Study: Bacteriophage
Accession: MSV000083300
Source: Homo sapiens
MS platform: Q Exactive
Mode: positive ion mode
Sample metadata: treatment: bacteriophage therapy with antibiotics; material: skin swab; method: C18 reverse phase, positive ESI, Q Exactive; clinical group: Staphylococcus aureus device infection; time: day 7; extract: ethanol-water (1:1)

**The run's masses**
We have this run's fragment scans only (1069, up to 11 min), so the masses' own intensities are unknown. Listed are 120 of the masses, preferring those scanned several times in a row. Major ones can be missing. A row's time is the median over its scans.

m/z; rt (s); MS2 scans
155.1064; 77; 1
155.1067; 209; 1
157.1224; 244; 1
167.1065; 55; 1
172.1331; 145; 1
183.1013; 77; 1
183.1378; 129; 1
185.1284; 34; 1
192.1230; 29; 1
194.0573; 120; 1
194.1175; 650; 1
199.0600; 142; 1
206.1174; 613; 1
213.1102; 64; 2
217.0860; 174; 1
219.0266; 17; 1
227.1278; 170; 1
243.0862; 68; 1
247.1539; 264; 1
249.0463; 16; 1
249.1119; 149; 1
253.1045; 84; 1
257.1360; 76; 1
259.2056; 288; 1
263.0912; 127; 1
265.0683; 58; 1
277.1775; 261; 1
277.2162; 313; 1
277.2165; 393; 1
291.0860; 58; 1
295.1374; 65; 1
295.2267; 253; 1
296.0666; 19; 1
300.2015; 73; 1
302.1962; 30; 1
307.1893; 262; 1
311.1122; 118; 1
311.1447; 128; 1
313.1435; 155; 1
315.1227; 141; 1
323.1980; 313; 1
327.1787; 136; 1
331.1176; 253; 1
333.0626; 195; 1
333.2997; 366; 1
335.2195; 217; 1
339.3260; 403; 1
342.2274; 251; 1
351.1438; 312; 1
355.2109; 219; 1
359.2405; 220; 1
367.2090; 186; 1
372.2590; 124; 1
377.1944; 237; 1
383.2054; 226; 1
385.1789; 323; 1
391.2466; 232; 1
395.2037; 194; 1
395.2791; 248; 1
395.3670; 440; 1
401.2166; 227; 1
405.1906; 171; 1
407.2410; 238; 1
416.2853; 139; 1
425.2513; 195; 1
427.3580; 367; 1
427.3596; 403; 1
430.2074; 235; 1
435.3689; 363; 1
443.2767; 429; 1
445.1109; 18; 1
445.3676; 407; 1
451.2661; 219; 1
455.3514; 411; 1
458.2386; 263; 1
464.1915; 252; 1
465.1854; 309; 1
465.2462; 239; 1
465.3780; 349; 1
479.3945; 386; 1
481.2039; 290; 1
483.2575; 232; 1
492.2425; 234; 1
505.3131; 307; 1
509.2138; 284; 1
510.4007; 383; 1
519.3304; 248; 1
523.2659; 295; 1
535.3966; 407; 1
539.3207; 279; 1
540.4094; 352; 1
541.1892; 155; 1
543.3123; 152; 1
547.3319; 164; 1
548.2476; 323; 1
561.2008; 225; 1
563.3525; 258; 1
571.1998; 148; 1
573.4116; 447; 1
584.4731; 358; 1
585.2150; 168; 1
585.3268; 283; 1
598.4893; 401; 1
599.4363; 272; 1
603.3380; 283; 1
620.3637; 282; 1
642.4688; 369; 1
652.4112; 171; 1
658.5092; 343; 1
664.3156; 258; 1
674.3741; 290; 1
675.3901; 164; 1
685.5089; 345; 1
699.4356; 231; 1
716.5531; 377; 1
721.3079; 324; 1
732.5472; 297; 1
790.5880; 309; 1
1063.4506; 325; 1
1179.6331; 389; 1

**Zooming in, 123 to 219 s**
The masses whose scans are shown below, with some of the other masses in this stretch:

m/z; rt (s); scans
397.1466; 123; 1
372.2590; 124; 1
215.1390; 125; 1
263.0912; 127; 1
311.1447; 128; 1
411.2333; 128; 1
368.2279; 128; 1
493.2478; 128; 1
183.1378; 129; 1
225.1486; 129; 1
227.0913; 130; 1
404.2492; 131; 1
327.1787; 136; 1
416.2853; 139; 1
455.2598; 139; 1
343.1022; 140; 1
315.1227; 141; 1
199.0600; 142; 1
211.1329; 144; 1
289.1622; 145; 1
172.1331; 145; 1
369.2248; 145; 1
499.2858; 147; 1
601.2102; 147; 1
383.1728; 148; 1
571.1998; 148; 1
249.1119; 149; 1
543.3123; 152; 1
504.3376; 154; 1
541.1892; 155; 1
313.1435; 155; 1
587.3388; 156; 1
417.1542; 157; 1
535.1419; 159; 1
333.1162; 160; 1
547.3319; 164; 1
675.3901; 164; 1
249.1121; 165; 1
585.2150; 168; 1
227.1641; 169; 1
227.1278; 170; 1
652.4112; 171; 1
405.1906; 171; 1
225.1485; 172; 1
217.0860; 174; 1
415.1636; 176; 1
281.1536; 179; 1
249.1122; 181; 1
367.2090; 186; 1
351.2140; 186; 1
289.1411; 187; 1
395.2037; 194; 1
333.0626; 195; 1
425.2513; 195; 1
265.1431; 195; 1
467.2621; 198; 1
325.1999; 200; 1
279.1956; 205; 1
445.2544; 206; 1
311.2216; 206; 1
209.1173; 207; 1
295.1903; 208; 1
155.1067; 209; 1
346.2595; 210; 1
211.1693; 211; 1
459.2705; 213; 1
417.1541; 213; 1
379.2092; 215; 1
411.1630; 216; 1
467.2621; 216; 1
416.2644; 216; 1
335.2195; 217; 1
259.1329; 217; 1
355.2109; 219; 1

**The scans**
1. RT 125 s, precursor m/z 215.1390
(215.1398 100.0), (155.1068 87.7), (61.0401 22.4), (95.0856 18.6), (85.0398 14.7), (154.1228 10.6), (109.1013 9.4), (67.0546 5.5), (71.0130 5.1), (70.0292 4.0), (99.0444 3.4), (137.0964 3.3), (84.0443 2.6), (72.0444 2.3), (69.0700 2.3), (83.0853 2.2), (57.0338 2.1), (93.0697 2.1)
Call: Tentatively Dethiobiotin, CC1NC(=O)NC1CCCCCC(=O)O (C10H18N2O3, [M+H]+). Estimated probability 0.59.
Structure candidates for C10H18N2O3 [M+H]+, most likely first: Dethiobiotin, CC1NC(=O)NC1CCCCCC(=O)O: 59%; something else: 41%
Peak assignments: m/z 215.1398 precursor; m/z 155.1068 C9H15O2+ (CH4N2O lost); m/z 154.1228 C9H16NO+ (CH3NO2 lost); m/z 109.1013 C8H13+; m/z 95.0856 C7H11+; m/z 85.0398 C3H5N2O+; m/z 71.0130 C3H3O2+; m/z 70.0292 C3H4NO+; m/z 67.0546 C5H7+

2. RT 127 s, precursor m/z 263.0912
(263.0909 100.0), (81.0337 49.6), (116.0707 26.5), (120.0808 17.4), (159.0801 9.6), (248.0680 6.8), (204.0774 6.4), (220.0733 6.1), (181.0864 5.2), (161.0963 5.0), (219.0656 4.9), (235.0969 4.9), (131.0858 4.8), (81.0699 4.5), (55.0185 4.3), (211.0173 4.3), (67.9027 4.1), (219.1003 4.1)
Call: Fragments with one fitting formula: 159.0801 C11H11O+, 131.0858 C10H11+, 120.0808 C8H10N+, 116.0707 C5H10NO2+, 81.0699 C6H9+, 81.0337 C5H5O+. Commonly read as 120.0808 (phenylalanine immonium), though other structures fit. No confident formula. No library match.

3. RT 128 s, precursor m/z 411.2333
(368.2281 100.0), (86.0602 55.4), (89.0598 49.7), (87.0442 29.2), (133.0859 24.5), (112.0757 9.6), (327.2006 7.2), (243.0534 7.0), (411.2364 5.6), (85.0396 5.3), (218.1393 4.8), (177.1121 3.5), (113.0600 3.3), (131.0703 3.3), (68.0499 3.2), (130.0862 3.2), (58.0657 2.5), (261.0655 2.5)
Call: Mass differences fit HNCO to 368.2281. Candidate ion formulas, none certain: C17H35N2O9+, score 0.57. Assuming C17H35N2O9+: assigned product ions: 368.2281 C16H34NO8+, 327.2006 C14H31O8+, 218.1393 C10H20NO4+, 133.0859 C6H13O3+, 112.0757 C6H10NO+, 89.0598 C4H9O2+, 87.0442 C4H7O2+, 86.0602 C4H8NO+, 85.0396 C3H5N2O+. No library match.

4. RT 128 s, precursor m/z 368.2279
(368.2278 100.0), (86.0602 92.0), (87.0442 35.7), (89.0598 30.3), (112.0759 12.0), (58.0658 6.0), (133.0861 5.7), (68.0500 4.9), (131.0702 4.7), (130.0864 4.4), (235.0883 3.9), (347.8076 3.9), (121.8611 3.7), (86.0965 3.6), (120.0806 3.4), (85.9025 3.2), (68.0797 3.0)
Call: Tentative composition C16H34NO8+. Estimated probability 0.64.
Structure candidates for C16H33NO8 [M+H]+, most likely first: NCCCC(=O)OCCOCCOCCOCCOCCOCCO: 23%; CC(=O)NCCOCCOCCOCCOCCOCCOCCO (in silico): 5%; something else: 72%
Peak assignments: m/z 368.2278 precursor; m/z 133.0861 C6H13O3+; m/z 131.0702 C6H11O3+; m/z 130.0864 C6H12NO2+; m/z 112.0759 C6H10NO+; m/z 89.0598 C4H9O2+; m/z 87.0442 C4H7O2+; m/z 86.0602 C4H8NO+; m/z 68.0500 C4H6N+; m/z 58.0658 C3H8N+

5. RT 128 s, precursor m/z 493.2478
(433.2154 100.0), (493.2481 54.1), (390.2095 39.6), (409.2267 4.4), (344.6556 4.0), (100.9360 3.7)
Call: Candidate ion formulas, none certain: C32H33N2O3+, score 0.31; C24H37N4O5S+, score 0.10. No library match.

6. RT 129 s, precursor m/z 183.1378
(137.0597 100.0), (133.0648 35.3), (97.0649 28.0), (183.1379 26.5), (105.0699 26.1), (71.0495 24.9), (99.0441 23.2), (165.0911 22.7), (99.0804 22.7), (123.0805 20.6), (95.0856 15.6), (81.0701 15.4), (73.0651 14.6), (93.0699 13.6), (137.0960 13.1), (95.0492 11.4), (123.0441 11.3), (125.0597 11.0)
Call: Ion C11H19O2+, likely [M+H]+ of C11H18O2; structure open. Estimated probability 0.81.
Peak assignments: m/z 183.1379 precursor; m/z 137.0960 C9H13O+ (C2H6O lost); m/z 125.0597 C7H9O2+ (C4H10 lost); m/z 123.0805 C8H11O+ (C3H8O lost); m/z 105.0699 C8H9+; m/z 99.0804 C6H11O+ (C5H8O lost); m/z 99.0441 C5H7O2+ (C6H12 lost); m/z 97.0649 C6H9O+ (C5H10O lost); m/z 95.0856 C7H11+ (C4H8O2 lost); m/z 95.0492 C6H7O+ (C5H12O lost); m/z 93.0699 C7H9+ (C4H10O2 lost); m/z 81.0701 C6H9+; m/z 73.0651 C4H9O+; m/z 71.0495 C4H7O+

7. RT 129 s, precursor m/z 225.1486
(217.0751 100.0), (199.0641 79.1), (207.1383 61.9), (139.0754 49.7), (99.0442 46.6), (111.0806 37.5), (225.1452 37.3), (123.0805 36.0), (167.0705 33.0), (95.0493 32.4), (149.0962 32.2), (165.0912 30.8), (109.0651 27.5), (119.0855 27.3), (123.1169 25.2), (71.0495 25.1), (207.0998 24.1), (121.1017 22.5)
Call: Ion C13H21O3+, likely [M+H]+ of C13H20O3; structure open. Estimated probability 0.95.
Peak assignments: m/z 207.1383 C13H19O2+ (H2O lost); m/z 167.0705 C9H11O3+ (C4H10 lost); m/z 165.0912 C10H13O2+ (C3H8O lost); m/z 149.0962 C10H13O+ (C3H8O2 lost); m/z 139.0754 C8H11O2+ (C5H10O lost); m/z 123.1169 C9H15+; m/z 123.0805 C8H11O+; m/z 121.1017 C9H13+; m/z 119.0855 C9H11+; m/z 111.0806 C7H11O+; m/z 109.0651 C7H9O+; m/z 99.0442 C5H7O2+; m/z 95.0493 C6H7O+; m/z 71.0495 C4H7O+

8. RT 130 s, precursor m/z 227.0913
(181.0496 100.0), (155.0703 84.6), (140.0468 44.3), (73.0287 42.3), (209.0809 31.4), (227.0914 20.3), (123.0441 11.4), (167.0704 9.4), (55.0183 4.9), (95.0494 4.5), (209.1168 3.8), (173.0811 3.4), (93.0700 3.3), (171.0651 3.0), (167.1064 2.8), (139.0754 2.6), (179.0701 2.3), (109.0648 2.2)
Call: [M+H]+ of C11H14O5, probably COc1cc(C(=O)CCO)cc(OC)c1O. Estimated probability 0.73. Class: Organooxygen compounds.
Structure candidates for C11H14O5 [M+H]+, most likely first: COc1cc(C(=O)CCO)cc(OC)c1O: 73%; something else: 27%
Peak assignments: m/z 227.0914 precursor; m/z 209.0809 C11H13O4+ (H2O lost); m/z 181.0496 C9H9O4+ (C2H6O lost); m/z 167.0704 C9H11O3+ (C2H4O2 lost); m/z 155.0703 C8H11O3+ from *c1cc(OC)c(O)c(OC)c1; m/z 140.0468 C7H8O3+•; m/z 123.0441 C7H7O2+; m/z 95.0494 C6H7O+; m/z 73.0287 C3H5O2+; m/z 55.0183 C3H3O+

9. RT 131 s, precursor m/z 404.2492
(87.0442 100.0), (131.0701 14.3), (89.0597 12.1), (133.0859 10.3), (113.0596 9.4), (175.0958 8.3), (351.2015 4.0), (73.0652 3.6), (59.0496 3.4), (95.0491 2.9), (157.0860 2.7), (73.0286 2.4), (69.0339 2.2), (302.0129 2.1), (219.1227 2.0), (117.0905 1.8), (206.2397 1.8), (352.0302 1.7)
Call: Tentative composition C16H38NO10+. Another ion of the same compound would help confirm this. Estimated probability 0.87.
Peak assignments: m/z 175.0958 C8H15O4+; m/z 133.0859 C6H13O3+; m/z 131.0701 C6H11O3+; m/z 113.0596 C6H9O2+; m/z 89.0597 C4H9O2+; m/z 87.0442 C4H7O2+

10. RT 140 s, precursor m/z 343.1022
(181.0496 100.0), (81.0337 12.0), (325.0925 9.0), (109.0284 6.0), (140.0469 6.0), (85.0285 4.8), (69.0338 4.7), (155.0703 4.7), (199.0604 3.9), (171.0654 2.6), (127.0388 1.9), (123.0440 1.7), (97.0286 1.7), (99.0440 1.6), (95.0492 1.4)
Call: [M+H-H2O]+ of C15H20O10; a weak lead is COc1cc(C(=O)OCC2OC(O)C(O)C(O)C2O)cc(OC)c1O or something close to it. Estimated probability 0.59. Class: Tannins.
Peak assignments: m/z 325.0925 C15H17O8+ (H2O lost); m/z 181.0496 C9H9O4+; m/z 155.0703 C8H11O3+; m/z 109.0284 C6H5O2+; m/z 85.0285 C4H5O2+; m/z 81.0337 C5H5O+; m/z 69.0338 C4H5O+

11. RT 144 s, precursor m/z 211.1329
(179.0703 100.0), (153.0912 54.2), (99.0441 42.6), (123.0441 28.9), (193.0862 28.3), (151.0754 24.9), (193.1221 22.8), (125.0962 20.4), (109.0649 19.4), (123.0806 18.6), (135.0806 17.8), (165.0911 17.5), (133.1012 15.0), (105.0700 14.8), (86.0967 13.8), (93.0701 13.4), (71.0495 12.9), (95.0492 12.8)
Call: Mass differences fit H2O to 193.1221, C2H6O to 165.0911. Fragments with one fitting formula: 165.0911 C10H13O2+, 153.0912 C9H13O2+, 151.0754 C9H11O2+, 135.0806 C9H11O+, 133.1012 C10H13+, 125.0962 C8H13O+, 123.0806 C8H11O+, 123.0441 C7H7O2+, 109.0649 C7H9O+, 105.0700 C8H9+, 99.0441 C5H7O2+, 95.0492 C6H7O+, 93.0701 C7H9+, 86.0967 C5H12N+, 71.0495 C4H7O+. No confident formula. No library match.

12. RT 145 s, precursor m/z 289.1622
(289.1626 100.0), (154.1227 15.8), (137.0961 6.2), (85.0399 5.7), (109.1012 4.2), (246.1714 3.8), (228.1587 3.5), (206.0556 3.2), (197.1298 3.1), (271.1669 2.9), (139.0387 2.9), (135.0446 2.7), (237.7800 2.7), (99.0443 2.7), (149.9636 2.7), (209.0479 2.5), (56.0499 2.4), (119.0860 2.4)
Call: Fragments with one fitting formula: 154.1227 C9H16NO+, 137.0961 C9H13O+, 119.0860 C9H11+, 109.1012 C8H13+, 85.0399 C3H5N2O+, 56.0499 C3H6N+. No confident formula. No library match.

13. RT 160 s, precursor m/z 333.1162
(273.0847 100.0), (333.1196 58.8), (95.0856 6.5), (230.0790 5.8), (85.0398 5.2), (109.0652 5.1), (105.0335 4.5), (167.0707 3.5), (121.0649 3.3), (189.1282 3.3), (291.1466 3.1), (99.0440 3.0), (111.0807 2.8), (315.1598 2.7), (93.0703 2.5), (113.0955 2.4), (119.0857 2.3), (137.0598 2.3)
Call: Fragments with one fitting formula: 109.0652 C7H9O+, 95.0856 C7H11+, 85.0398 C3H5N2O+. No confident formula. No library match.

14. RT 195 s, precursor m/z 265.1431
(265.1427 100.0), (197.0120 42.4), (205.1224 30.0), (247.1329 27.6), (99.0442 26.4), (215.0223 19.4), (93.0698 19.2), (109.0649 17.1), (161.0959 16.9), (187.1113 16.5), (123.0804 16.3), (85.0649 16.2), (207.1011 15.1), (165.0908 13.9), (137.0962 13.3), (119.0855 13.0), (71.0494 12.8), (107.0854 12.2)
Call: Composition C15H21O4+; not identified further. Estimated probability 1.00.
Peak assignments: m/z 265.1427 precursor; m/z 247.1329 C15H19O3+ (H2O lost); m/z 207.1011 C12H15O3+ (C3H6O lost); m/z 205.1224 C13H17O2+ (C2H4O2 lost); m/z 187.1113 C13H15O+ (C2H6O3 lost); m/z 165.0908 C10H13O2+; m/z 161.0959 C11H13O+; m/z 137.0962 C9H13O+; m/z 123.0804 C8H11O+; m/z 119.0855 C9H11+; m/z 109.0649 C7H9O+; m/z 107.0854 C8H11+; m/z 99.0442 C5H7O2+; m/z 93.0698 C7H9+; m/z 85.0649 C5H9O+; m/z 71.0494 C4H7O+

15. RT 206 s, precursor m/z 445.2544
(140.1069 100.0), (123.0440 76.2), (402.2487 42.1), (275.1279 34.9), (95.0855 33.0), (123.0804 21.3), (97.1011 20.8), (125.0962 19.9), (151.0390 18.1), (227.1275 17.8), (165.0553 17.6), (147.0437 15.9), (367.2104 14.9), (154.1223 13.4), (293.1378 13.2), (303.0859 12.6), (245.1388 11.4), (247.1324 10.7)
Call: Ion C21H37N2O8+, likely [M+H]+ of C21H36N2O8; structure open. Estimated probability 0.90.
Peak assignments: m/z 402.2487 C20H36NO7+ (HNCO lost); m/z 367.2104 C20H31O6+ (CH6N2O2 lost); m/z 245.1388 C12H21O5+; m/z 227.1275 C12H19O4+; m/z 165.0553 C9H9O3+; m/z 154.1223 C9H16NO+; m/z 151.0390 C8H7O3+; m/z 147.0437 C9H7O2+; m/z 140.1069 C8H14NO+; m/z 125.0962 C8H13O+; m/z 123.0804 C8H11O+; m/z 123.0440 C7H7O2+; m/z 97.1011 C7H13+; m/z 95.0855 C7H11+

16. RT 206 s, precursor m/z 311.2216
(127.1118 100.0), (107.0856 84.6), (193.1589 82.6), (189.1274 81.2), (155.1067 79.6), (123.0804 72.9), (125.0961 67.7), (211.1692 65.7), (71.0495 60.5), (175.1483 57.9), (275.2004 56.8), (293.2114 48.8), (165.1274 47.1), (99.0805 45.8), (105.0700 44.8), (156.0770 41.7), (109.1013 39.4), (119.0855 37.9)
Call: Composition C18H31O4+; not identified further. Estimated probability 1.00.
Peak assignments: m/z 293.2114 C18H29O3+ (H2O lost); m/z 275.2004 C18H27O2+ (2 H2O lost); m/z 211.1692 C13H23O2+; m/z 193.1589 C13H21O+; m/z 175.1483 C13H19+; m/z 165.1274 C11H17O+; m/z 155.1067 C9H15O2+; m/z 127.1118 C8H15O+; m/z 125.0961 C8H13O+; m/z 123.0804 C8H11O+; m/z 119.0855 C9H11+; m/z 109.1013 C8H13+; m/z 107.0856 C8H11+; m/z 105.0700 C8H9+; m/z 99.0805 C6H11O+; m/z 71.0495 C4H7O+

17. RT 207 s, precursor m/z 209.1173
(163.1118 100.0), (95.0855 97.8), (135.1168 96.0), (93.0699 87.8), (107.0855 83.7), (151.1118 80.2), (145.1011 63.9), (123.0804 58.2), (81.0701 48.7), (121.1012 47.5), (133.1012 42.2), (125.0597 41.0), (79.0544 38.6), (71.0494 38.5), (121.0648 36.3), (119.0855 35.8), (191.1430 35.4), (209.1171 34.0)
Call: Composition C12H17O3+; not identified further. Estimated probability 1.00.
Peak assignments: m/z 209.1171 precursor; m/z 163.1118 C11H15O+ (CH2O2 lost); m/z 151.1118 C10H15O+ (C2H2O2 lost); m/z 145.1011 C11H13+ (CH2O2 + H2O lost); m/z 135.1168 C10H15+ (C2H2O3 lost); m/z 133.1012 C10H13+ (C2H4O3 lost); m/z 125.0597 C7H9O2+ (C5H8O lost); m/z 123.0804 C8H11O+ (C4H6O2 lost); m/z 121.1012 C9H13+ (C3H4O3 lost); m/z 121.0648 C8H9O+ (C4H8O2 lost); m/z 119.0855 C9H11+ (C3H6O3 lost); m/z 107.0855 C8H11+; m/z 95.0855 C7H11+; m/z 93.0699 C7H9+; m/z 81.0701 C6H9+; m/z 79.0544 C6H7+; m/z 71.0494 C4H7O+

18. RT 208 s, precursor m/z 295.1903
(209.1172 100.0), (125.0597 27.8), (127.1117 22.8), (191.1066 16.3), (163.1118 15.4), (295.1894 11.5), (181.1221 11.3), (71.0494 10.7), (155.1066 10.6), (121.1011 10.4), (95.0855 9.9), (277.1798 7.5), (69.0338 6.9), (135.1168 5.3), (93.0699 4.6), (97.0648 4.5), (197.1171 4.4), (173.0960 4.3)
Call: Ion C17H27O4+, likely [M+H]+ of C17H26O4; structure open. Estimated probability 0.87.
Peak assignments: m/z 295.1894 precursor; m/z 277.1798 C17H25O3+ (H2O lost); m/z 209.1172 C12H17O3+ (C5H10O lost); m/z 197.1171 C11H17O3+ (C6H10O lost); m/z 191.1066 C12H15O2+; m/z 181.1221 C11H17O2+; m/z 163.1118 C11H15O+; m/z 155.1066 C9H15O2+; m/z 135.1168 C10H15+; m/z 127.1117 C8H15O+; m/z 125.0597 C7H9O2+; m/z 121.1011 C9H13+; m/z 97.0648 C6H9O+; m/z 95.0855 C7H11+; m/z 93.0699 C7H9+; m/z 71.0494 C4H7O+; m/z 69.0338 C4H5O+

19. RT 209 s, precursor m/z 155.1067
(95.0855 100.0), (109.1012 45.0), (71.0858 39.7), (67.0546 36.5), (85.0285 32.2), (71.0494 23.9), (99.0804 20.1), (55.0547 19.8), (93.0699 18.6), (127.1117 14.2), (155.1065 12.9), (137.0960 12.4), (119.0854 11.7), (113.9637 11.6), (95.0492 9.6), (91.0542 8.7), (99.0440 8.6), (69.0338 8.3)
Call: Composition C9H15O2+; not identified further. Estimated probability 1.00.
Peak assignments: m/z 155.1065 precursor; m/z 137.0960 C9H13O+ (H2O lost); m/z 127.1117 C8H15O+ (CO lost); m/z 119.0854 C9H11+ (2 H2O lost); m/z 109.1012 C8H13+ (CH2O2 lost); m/z 99.0804 C6H11O+ (C3H4O lost); m/z 99.0440 C5H7O2+ (C4H8 lost); m/z 95.0855 C7H11+ (C2H4O2 lost); m/z 95.0492 C6H7O+ (C3H8O lost); m/z 93.0699 C7H9+ (C2H6O2 lost); m/z 91.0542 C7H7+; m/z 85.0285 C4H5O2+ (C5H10 lost); m/z 71.0858 C5H11+ (C4H4O2 lost); m/z 71.0494 C4H7O+ (C5H8O lost); m/z 69.0338 C4H5O+ (C5H10O lost); m/z 67.0546 C5H7+ (C4H8O2 lost); m/z 55.0547 C4H7+

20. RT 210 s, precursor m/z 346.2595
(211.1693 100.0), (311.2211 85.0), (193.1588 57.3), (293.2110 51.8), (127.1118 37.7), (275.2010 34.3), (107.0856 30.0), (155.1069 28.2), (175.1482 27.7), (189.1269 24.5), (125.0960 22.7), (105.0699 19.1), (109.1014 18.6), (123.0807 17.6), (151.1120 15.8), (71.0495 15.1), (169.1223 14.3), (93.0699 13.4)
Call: Ion C18H36NO5+, likely [M+NH4]+ of C18H32O5; structure open. Estimated probability 0.91.
Peak assignments: m/z 311.2211 C18H31O4+ (H2O + NH3 lost); m/z 293.2110 C18H29O3+ (2 H2O + NH3 lost); m/z 275.2010 C18H27O2+; m/z 211.1693 C13H23O2+; m/z 189.1269 C13H17O+; m/z 175.1482 C13H19+; m/z 169.1223 C10H17O2+; m/z 155.1069 C9H15O2+; m/z 151.1120 C10H15O+; m/z 127.1118 C8H15O+; m/z 125.0960 C8H13O+; m/z 123.0807 C8H11O+; m/z 109.1014 C8H13+; m/z 107.0856 C8H11+; m/z 105.0699 C8H9+; m/z 93.0699 C7H9+; m/z 71.0495 C4H7O+

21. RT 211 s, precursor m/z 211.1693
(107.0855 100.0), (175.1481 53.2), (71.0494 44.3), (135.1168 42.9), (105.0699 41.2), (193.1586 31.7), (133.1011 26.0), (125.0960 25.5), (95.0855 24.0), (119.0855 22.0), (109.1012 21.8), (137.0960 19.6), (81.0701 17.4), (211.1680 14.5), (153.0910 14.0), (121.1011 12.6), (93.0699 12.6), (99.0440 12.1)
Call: Composition C13H23O2+; not identified further. Estimated probability 1.00.
Peak assignments: m/z 211.1680 precursor; m/z 193.1586 C13H21O+ (H2O lost); m/z 175.1481 C13H19+ (2 H2O lost); m/z 153.0910 C9H13O2+ (C4H10 lost); m/z 137.0960 C9H13O+ (C4H10O lost); m/z 135.1168 C10H15+ (C3H8O2 lost); m/z 133.1011 C10H13+; m/z 125.0960 C8H13O+ (C5H10O lost); m/z 121.1011 C9H13+ (C4H10O2 lost); m/z 109.1012 C8H13+; m/z 107.0855 C8H11+; m/z 105.0699 C8H9+; m/z 99.0440 C5H7O2+; m/z 95.0855 C7H11+; m/z 93.0699 C7H9+; m/z 81.0701 C6H9+; m/z 71.0494 C4H7O+

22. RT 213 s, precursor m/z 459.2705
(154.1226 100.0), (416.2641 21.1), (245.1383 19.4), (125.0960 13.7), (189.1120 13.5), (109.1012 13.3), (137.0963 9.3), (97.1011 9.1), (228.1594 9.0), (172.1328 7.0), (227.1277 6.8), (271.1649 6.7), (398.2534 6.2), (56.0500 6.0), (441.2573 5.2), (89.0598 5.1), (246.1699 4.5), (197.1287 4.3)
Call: Ion C22H39N2O8+, likely [M+H]+ of C22H38N2O8; structure open. Estimated probability 0.91.
Peak assignments: m/z 416.2641 C21H38NO7+ (HNCO lost); m/z 398.2534 C21H36NO6+ (CH3NO2 lost); m/z 271.1649 C13H23N2O4+; m/z 246.1699 C12H24NO4+; m/z 245.1383 C12H21O5+; m/z 228.1594 C12H22NO3+; m/z 227.1277 C12H19O4+; m/z 197.1287 C10H17N2O2+; m/z 189.1120 C9H17O4+; m/z 172.1328 C9H18NO2+; m/z 154.1226 C9H16NO+; m/z 137.0963 C9H13O+; m/z 125.0960 C8H13O+; m/z 109.1012 C8H13+; m/z 97.1011 C7H13+; m/z 89.0598 C4H9O2+; m/z 56.0500 C3H6N+

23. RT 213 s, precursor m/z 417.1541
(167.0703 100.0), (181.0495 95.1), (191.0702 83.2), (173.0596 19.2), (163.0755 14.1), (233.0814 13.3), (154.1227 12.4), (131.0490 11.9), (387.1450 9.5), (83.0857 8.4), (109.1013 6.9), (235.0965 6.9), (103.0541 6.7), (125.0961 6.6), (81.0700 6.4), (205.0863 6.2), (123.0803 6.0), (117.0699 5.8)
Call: Composition C22H25O8+; not identified further. Estimated probability 0.97. Class: Furanoid lignans.
Peak assignments: m/z 387.1450 C21H23O7+ (CH2O lost); m/z 235.0965 C13H15O4+; m/z 233.0814 C13H13O4+; m/z 205.0863 C12H13O3+; m/z 191.0702 C11H11O3+; m/z 181.0495 C9H9O4+; m/z 173.0596 C11H9O2+; m/z 167.0703 C9H11O3+; m/z 163.0755 C10H11O2+; m/z 131.0490 C9H7O+; m/z 125.0961 C8H13O+; m/z 123.0803 C8H11O+; m/z 117.0699 C9H9+; m/z 109.1013 C8H13+; m/z 103.0541 C8H7+; m/z 83.0857 C6H11+; m/z 81.0700 C6H9+

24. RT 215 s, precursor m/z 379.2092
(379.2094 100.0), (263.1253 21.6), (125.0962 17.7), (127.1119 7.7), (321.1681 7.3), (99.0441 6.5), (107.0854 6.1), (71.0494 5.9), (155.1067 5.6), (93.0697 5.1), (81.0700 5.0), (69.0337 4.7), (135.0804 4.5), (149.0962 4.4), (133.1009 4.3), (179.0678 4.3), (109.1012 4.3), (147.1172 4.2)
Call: Tentative composition C19H32NaO6+. A better scan would help confirm this. Estimated probability 0.86.
Peak assignments: m/z 379.2094 precursor; m/z 321.1681 C16H26NaO5+ (C3H6O lost); m/z 263.1253 C13H20NaO4+; m/z 179.0678 C8H12NaO3+; m/z 155.1067 C9H15O2+; m/z 149.0962 C10H13O+; m/z 147.1172 C11H15+; m/z 135.0804 C9H11O+; m/z 133.1009 C10H13+; m/z 127.1119 C8H15O+; m/z 125.0962 C8H13O+; m/z 109.1012 C8H13+; m/z 107.0854 C8H11+; m/z 99.0441 C5H7O2+; m/z 93.0697 C7H9+; m/z 81.0700 C6H9+; m/z 71.0494 C4H7O+; m/z 69.0337 C4H5O+

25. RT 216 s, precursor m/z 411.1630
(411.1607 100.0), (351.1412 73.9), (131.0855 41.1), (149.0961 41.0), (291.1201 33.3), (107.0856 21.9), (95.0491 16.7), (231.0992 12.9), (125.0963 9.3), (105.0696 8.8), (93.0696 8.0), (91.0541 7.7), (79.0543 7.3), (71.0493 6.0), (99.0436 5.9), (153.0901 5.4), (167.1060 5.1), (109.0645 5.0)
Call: Ion C18H28NaO9+, likely [M+Na]+ of C18H28O9; structure open. Estimated probability 0.95.
Peak assignments: m/z 411.1607 precursor; m/z 351.1412 C16H24NaO7+ (C2H4O2 lost); m/z 291.1201 C14H20NaO5+; m/z 231.0992 C12H16NaO3+; m/z 167.1060 C10H15O2+; m/z 153.0901 C9H13O2+; m/z 149.0961 C10H13O+; m/z 131.0855 C10H11+; m/z 125.0963 C8H13O+; m/z 109.0645 C7H9O+; m/z 107.0856 C8H11+; m/z 105.0696 C8H9+; m/z 99.0436 C5H7O2+; m/z 95.0491 C6H7O+; m/z 93.0696 C7H9+; m/z 91.0541 C7H7+; m/z 79.0543 C6H7+; m/z 71.0493 C4H7O+

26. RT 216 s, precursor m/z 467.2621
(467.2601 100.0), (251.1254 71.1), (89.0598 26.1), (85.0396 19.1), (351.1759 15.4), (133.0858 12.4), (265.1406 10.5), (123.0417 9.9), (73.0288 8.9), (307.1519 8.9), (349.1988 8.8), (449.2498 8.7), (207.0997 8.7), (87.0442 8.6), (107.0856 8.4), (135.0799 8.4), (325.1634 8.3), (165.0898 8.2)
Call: Tentative composition C23H40NaO8+. A better scan would help confirm this. Estimated probability 0.68.
Peak assignments: m/z 467.2601 precursor; m/z 449.2498 C23H38NaO7+ (H2O lost); m/z 349.1988 C18H30NaO5+; m/z 307.1519 C15H24NaO5+; m/z 265.1406 C13H22NaO4+; m/z 251.1254 C12H20NaO4+; m/z 207.0997 C10H16NaO3+; m/z 135.0799 C9H11O+; m/z 133.0858 C6H13O3+; m/z 123.0417 C5H8NaO2+; m/z 107.0856 C8H11+; m/z 89.0598 C4H9O2+; m/z 87.0442 C4H7O2+; m/z 73.0288 C3H5O2+

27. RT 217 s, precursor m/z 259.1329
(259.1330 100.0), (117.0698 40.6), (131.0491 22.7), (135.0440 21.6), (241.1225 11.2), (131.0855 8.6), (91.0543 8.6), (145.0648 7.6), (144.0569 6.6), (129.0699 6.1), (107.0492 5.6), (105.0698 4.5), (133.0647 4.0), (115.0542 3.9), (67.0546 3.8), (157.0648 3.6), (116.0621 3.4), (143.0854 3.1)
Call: Composition C16H19O3+; not identified further. Estimated probability 1.00.
Peak assignments: m/z 259.1330 precursor; m/z 241.1225 C16H17O2+ (H2O lost); m/z 157.0648 C11H9O+; m/z 145.0648 C10H9O+; m/z 144.0569 C10H8O+•; m/z 143.0854 C11H11+; m/z 135.0440 C8H7O2+; m/z 133.0647 C9H9O+; m/z 131.0855 C10H11+; m/z 131.0491 C9H7O+; m/z 129.0699 C10H9+; m/z 117.0698 C9H9+; m/z 115.0542 C9H7+; m/z 107.0492 C7H7O+; m/z 105.0698 C8H9+; m/z 91.0543 C7H7+; m/z 67.0546 C5H7+

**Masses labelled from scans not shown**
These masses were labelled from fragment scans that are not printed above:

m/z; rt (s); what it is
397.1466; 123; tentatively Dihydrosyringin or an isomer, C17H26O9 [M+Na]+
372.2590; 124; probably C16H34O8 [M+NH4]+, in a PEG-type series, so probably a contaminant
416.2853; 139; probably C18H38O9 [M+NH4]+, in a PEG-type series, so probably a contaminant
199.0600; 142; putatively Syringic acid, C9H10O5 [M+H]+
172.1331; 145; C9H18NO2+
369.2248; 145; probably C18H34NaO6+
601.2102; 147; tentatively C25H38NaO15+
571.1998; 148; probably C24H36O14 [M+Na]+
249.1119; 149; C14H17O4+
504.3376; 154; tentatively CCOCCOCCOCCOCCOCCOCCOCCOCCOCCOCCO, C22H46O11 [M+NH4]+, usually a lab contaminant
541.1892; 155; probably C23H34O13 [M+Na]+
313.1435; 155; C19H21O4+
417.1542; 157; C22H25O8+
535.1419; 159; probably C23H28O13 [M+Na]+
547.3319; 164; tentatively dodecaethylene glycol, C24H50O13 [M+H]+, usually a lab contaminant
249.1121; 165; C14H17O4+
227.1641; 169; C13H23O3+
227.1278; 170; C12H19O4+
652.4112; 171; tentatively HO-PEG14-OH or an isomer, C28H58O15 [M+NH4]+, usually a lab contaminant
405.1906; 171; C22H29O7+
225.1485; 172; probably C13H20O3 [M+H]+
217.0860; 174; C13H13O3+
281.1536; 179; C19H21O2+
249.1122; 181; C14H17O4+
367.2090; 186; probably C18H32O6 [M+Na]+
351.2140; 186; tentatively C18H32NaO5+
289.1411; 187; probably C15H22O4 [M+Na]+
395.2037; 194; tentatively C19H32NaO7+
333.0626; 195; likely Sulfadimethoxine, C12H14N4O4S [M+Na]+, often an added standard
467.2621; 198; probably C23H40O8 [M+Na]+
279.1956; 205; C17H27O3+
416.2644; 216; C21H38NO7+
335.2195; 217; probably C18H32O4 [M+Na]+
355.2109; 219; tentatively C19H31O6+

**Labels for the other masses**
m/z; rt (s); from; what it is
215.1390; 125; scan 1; tentatively Dethiobiotin, C10H18N2O3 [M+H]+
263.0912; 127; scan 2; not assigned
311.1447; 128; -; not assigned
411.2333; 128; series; likely an ethoxylated polymer, one of a series with steps of C2H4O
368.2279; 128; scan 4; tentatively C16H34NO8+
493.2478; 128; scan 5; not assigned
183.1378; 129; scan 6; probably C11H18O2 [M+H]+
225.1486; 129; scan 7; probably C13H20O3 [M+H]+
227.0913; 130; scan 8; likely COc1cc(C(=O)CCO)cc(OC)c1O, C11H14O5 [M+H]+
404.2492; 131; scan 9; tentatively C16H38NO10+
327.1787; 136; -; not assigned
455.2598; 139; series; likely an ethoxylated polymer, one of a series with steps of C2H4O
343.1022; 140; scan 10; tentatively COc1cc(C(=O)OCC2OC(O)C(O)C(O)C2O)cc(OC)c1O or an isomer, C15H20O10 [M+H-H2O]+
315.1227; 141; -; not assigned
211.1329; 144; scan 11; not assigned
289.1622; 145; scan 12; not assigned
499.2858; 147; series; likely an ethoxylated polymer, one of a series with steps of C2H4O
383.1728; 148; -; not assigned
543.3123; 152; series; likely an ethoxylated polymer, one of a series with steps of C2H4O
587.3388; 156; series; likely an ethoxylated polymer, one of a series with steps of C2H4O
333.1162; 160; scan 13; not assigned
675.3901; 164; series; likely an ethoxylated polymer, one of a series with steps of C2H4O
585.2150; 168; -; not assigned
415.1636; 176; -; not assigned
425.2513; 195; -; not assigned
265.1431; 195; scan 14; C15H21O4+
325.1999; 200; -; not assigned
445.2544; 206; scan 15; probably C21H36N2O8 [M+H]+
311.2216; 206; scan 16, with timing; probably [M+H-H2O]+ of the molecule that gives 346.2595 (C18H32O5)
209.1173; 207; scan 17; C12H17O3+
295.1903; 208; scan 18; probably C17H26O4 [M+H]+
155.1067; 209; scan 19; C9H15O2+
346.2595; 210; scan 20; probably C18H32O5 [M+NH4]+
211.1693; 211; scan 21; C13H23O2+
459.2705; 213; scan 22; probably C22H38N2O8 [M+H]+
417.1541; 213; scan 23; C22H25O8+
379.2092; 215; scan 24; tentatively C19H32NaO6+
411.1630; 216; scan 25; probably C18H28O9 [M+Na]+
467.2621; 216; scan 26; tentatively C23H40NaO8+
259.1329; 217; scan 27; C16H19O3+

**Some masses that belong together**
- At 210 s, 2 masses probably come from one molecule, C18H32O5: 346.2595 [M+NH4]+ and 311.2216 [M+H-H2O]+.